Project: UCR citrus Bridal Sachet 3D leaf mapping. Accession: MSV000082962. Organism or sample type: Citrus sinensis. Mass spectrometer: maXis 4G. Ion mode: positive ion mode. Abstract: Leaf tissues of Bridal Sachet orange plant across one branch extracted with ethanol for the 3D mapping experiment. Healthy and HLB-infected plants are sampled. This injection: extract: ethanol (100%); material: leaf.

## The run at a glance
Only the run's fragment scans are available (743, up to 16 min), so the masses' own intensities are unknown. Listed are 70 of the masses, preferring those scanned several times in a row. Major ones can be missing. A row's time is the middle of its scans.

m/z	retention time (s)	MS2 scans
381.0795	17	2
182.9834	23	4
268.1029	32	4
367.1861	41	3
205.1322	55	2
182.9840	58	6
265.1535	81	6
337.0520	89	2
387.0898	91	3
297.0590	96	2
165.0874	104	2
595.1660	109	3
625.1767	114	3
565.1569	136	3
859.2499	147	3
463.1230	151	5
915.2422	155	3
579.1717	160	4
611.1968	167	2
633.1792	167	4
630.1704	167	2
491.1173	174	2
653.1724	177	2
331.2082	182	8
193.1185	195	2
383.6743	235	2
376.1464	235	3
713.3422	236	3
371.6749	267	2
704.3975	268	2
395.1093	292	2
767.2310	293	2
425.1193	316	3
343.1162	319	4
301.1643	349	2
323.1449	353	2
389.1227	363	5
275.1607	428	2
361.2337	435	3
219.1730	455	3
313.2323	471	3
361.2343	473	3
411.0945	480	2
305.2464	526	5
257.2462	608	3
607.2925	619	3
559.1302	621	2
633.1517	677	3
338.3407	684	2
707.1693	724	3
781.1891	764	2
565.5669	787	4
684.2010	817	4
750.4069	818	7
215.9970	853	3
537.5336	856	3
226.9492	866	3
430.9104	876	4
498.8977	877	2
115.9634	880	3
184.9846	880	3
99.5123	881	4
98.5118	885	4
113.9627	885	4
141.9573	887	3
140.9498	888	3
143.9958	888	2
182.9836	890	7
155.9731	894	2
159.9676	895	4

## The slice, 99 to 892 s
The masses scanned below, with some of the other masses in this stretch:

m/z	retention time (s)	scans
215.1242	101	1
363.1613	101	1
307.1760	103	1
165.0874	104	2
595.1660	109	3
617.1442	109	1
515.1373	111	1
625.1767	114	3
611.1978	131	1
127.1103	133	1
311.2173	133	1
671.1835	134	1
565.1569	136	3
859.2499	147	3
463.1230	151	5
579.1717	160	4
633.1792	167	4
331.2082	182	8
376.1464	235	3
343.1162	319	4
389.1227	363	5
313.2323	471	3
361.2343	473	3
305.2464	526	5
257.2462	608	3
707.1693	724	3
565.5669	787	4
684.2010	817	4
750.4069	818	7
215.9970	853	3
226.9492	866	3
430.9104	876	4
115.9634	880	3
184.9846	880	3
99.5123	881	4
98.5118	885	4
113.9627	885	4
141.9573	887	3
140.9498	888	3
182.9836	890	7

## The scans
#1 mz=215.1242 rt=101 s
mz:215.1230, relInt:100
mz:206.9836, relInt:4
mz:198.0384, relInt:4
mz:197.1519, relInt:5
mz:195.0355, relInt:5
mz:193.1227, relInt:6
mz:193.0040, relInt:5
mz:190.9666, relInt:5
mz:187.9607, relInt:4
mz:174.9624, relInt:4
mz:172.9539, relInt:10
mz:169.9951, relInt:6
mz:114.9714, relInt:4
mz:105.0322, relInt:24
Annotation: The ion is C9H20NaO4+. This ion alone may not settle the call.

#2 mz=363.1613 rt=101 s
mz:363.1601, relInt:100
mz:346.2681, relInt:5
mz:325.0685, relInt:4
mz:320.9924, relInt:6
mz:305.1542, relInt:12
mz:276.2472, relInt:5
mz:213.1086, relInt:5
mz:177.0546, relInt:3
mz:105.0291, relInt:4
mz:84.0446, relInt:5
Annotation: Ion formula probably C15H24N4NaO5+. This ion alone may not settle the call.

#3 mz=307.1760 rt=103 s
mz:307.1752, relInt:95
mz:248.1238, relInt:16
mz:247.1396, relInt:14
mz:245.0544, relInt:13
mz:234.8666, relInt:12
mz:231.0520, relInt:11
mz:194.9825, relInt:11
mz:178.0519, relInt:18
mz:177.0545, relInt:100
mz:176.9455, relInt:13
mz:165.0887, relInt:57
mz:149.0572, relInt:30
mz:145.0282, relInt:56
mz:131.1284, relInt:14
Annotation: Tentatively Feruloyl agmatine, COc1cc(C=CC(=O)NCCCCNC(=N)N)ccc1O or a related isomer (C15H22N4O3, [M+H]+). Likely class: Cinnamic acids and derivatives.
Structure candidates for C15H22N4O3 [M+H]+, most likely first: Feruloyl agmatine, COc1cc(C=CC(=O)NCCCCNC(=N)N)ccc1O, p=0.44; none of these, p=0.56
Peak formulas, by exact mass: 307.1752 = precursor; 177.0545 = C10H9O3+; 145.0282 = C9H5O2+; 131.1284 = C5H15N4+

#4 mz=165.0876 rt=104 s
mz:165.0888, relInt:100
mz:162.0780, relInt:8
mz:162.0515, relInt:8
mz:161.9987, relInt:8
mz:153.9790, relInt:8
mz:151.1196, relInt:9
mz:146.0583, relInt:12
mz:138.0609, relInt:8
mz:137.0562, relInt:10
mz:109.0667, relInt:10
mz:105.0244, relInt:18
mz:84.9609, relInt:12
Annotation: The ion is C8H14NaO2+. This ion alone may not settle the call.

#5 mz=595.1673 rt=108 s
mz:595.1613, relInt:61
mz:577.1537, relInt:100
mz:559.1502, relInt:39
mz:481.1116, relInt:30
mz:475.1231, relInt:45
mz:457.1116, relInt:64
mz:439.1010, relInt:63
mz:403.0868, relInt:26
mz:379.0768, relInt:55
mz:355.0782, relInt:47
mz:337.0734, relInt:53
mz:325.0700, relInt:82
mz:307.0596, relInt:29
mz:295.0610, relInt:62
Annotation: Formula C27H30O15, ion [M+H]+. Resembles Vicenin 2 (O=c1cc(-c2ccc(O)cc2)oc2c(C3OC(CO)C(O)C(O)C3O)c(O)c(C3OC(CO)C(O)C(O)C3O)c(O)c12) but not peak for peak; possibly an isomer. Alternative with the same formula: 5,7-dihydroxy-3-(4-hydroxyphenyl)-6,8-bis[3,4,5-trihydroxy-6-(hydroxymethyl)oxan-2-yl]chromen-4-one (O=c1c(-c2ccc(O)cc2)coc2c(C3OC(CO)C(O)C(O)C3O)c(O)c(C3OC(CO)C(O)C(O)C3O)c(O)c12). Belongs to Phenylpropanoids and polyketides / Flavonoids.
Peak formulas, by exact mass: 595.1613 = precursor; 577.1537 = C27H29O14+; 481.1116 = C25H21O10+; 475.1231 = C23H23O11+; 457.1116 = C23H21O10+; 403.0868 = C16H19O12+; 355.0782 = C19H15O7+; 337.0734 = C12H17O11+; 325.0700 = C18H13O6+; 307.0596 = C18H11O5+; 295.0610 = C17H11O5+

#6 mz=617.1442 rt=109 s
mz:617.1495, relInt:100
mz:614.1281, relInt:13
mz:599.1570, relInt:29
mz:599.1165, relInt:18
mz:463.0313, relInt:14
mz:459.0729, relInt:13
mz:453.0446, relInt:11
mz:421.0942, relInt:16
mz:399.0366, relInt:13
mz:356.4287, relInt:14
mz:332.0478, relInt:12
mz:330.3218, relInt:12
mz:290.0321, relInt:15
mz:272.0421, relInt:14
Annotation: Elutes with scan 5, and together they fit one molecule, C27H30O15, as [M+H]+ there and [M+Na]+ here. That would make the ion C27H30NaO15+.

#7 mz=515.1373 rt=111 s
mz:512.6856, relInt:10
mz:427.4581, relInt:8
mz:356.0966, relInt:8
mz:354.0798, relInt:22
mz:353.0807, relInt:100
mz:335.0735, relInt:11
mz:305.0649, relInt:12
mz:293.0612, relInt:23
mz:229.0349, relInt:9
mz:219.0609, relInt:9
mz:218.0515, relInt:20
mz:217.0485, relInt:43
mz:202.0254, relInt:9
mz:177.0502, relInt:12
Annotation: The ion is C22H27O14+. A better scan would help confirm this. Much of the strong signal is not assigned to this ion.

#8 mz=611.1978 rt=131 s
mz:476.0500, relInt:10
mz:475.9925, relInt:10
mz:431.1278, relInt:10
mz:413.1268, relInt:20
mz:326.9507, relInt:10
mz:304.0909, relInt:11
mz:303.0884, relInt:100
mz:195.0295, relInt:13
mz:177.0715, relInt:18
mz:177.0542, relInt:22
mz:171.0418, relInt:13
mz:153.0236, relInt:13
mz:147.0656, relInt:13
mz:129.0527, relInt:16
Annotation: C28H35O15+; most likely C28H34O15 as [M+H]+. No structure assigned. Likely class: Flavonoids.
Structure candidates for C28H34O15 [M+H]+, most likely first: Neohesperidin, COc1ccc(C2CC(=O)c3c(O)cc(OC4OC(CO)C(O)C(O)C4OC4OC(C)C(O)C(O)C4O)cc3O2)cc1O, p=0.21; Hesperidin, COc1ccc(C2CC(=O)c3c(O)cc(OC4OC(COC5OC(C)C(O)C(O)C5O)C(O)C(O)C4O)cc3O2)cc1O, p=0.06; COc1ccc(C2CC(=O)c3c(O)cc(OC4OC(C)C(O)C(O)C4OC4OC(CO)C(O)C(O)C4O)cc3O2)cc1O, p=0.05; Clematin, COc1cc(C2CC(=O)c3c(O)cc(OC4OC(COC5OC(C)C(O)C(O)C5O)C(O)C(O)C4O)cc3O2)ccc1O, p=0.03; none of these, p=0.65
Peak formulas, by exact mass: 431.1278 = C22H23O9+; 413.1268 = C15H25O13+; 303.0884 = C9H19O11+; 195.0295 = C9H7O5+; 177.0542 = C10H9O3+; 171.0418 = C11H7O2+; 147.0656 = C6H11O4+; 129.0527 = C6H9O3+

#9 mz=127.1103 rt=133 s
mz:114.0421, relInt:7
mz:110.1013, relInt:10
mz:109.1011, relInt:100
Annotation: The ion is C8H15O+. A better scan would help confirm this.
Peak formulas, by exact mass: 109.1011 = C8H13+

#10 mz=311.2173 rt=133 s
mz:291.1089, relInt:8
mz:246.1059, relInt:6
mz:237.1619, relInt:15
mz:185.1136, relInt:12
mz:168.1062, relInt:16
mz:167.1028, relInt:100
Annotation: Ion formula probably C16H32NaO4+. A better scan would help confirm this.
Peak formulas, by exact mass: 185.1136 = C8H18NaO3+; 167.1028 = C8H16NaO2+

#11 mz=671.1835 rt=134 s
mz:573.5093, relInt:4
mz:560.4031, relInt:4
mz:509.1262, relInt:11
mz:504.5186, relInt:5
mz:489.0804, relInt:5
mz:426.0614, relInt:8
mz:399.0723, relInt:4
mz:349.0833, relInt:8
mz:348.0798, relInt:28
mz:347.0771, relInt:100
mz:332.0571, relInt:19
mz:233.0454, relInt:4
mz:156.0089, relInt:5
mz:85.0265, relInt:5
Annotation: C29H35O18+; most likely C29H34O18 as [M+H]+. No structure assigned. Likely class: Flavonoids.
Structure candidates for C29H34O18 [M+H]+, most likely first: COc1cc(-c2oc3cc(O)c(OC)c(O)c3c(=O)c2OC2OC(COC3OC(CO)C(O)C(O)C3O)C(O)C(O)C2O)ccc1O, p=0.08; Limocitrin 3-O-sophoroside, COc1cc(-c2oc3c(OC)c(O)cc(O)c3c(=O)c2OC2OC(CO)C(O)C(O)C2OC2OC(CO)C(O)C(O)C2O)ccc1O, p=0.03; COc1cc(-c2oc3c(OC)c(O)cc(O)c3c(=O)c2OC2OC(COC3OC(CO)C(O)C(O)C3O)C(O)C(O)C2O)ccc1O (in silico), p=0.03; none of these, p=0.86
Peak formulas, by exact mass: 509.1262 = C23H25O13+; 347.0771 = C17H15O8+; 233.0454 = C12H9O5+

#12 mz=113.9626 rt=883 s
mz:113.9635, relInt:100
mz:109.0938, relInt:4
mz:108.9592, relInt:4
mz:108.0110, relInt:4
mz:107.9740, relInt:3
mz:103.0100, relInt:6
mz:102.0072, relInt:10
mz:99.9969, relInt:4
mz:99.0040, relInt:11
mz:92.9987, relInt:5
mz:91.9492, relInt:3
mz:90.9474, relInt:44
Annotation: Probably not a sample metabolite as such: iron adduct ion, FeC2H4NO+. A better scan would help confirm this.

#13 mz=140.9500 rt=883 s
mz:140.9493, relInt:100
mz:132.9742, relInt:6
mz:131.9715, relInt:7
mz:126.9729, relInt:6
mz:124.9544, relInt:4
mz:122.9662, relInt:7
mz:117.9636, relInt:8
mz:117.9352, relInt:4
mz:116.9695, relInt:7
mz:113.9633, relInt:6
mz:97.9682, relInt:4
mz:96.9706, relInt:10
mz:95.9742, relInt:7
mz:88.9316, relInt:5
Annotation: Reads as inorganic or metal-containing ion. A better scan would help confirm this.

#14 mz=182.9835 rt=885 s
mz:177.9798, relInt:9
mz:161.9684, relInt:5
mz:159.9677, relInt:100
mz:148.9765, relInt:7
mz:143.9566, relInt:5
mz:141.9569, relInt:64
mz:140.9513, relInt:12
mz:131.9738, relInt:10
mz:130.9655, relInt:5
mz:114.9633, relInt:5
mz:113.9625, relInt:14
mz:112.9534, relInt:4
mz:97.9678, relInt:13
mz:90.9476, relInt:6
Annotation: Reads as inorganic or metal-containing ion.

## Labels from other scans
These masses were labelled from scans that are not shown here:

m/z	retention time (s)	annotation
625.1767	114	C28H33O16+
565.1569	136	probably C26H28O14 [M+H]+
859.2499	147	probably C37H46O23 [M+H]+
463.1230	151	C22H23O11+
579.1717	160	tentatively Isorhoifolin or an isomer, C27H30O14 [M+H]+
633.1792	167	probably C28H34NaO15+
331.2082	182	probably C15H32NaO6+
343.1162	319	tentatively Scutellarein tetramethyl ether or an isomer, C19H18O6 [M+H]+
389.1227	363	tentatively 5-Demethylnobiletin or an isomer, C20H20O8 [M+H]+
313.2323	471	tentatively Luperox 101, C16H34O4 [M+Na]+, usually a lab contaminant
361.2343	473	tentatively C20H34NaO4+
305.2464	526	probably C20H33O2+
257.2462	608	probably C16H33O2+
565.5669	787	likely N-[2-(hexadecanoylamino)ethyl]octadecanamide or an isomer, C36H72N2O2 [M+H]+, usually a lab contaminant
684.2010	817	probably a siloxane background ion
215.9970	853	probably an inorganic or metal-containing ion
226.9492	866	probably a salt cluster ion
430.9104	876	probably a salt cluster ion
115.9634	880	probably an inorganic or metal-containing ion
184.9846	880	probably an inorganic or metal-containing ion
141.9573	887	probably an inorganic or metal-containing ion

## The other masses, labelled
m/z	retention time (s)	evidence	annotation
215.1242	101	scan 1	probably C9H20NaO4+
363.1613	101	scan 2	tentatively C15H24N4NaO5+
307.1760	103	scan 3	tentatively Feruloyl agmatine or an isomer, C15H22N4O3 [M+H]+
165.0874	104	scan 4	probably C8H14NaO2+
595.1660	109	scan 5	tentatively Vicenin 2 or an isomer, C27H30O15 [M+H]+
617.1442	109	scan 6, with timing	probably [M+Na]+ of the molecule that gives 595.1660 (tentatively Vicenin 2 or an isomer)
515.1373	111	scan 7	probably C22H27O14+ (the spectrum may be mixed)
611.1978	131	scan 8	probably C28H34O15 [M+H]+
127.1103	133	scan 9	probably C8H15O+
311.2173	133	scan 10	tentatively C16H32NaO4+
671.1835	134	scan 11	probably C29H34O18 [M+H]+
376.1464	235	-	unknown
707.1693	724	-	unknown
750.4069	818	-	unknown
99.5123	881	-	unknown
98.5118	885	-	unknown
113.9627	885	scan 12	probably an iron adduct ion
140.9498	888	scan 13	probably an inorganic or metal-containing ion
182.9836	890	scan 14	probably an inorganic or metal-containing ion

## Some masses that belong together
- At 109 s, 2 masses probably come from one molecule, tentatively Vicenin 2 or an isomer (C27H30O15): 595.1660 [M+H]+ and 617.1442 [M+Na]+.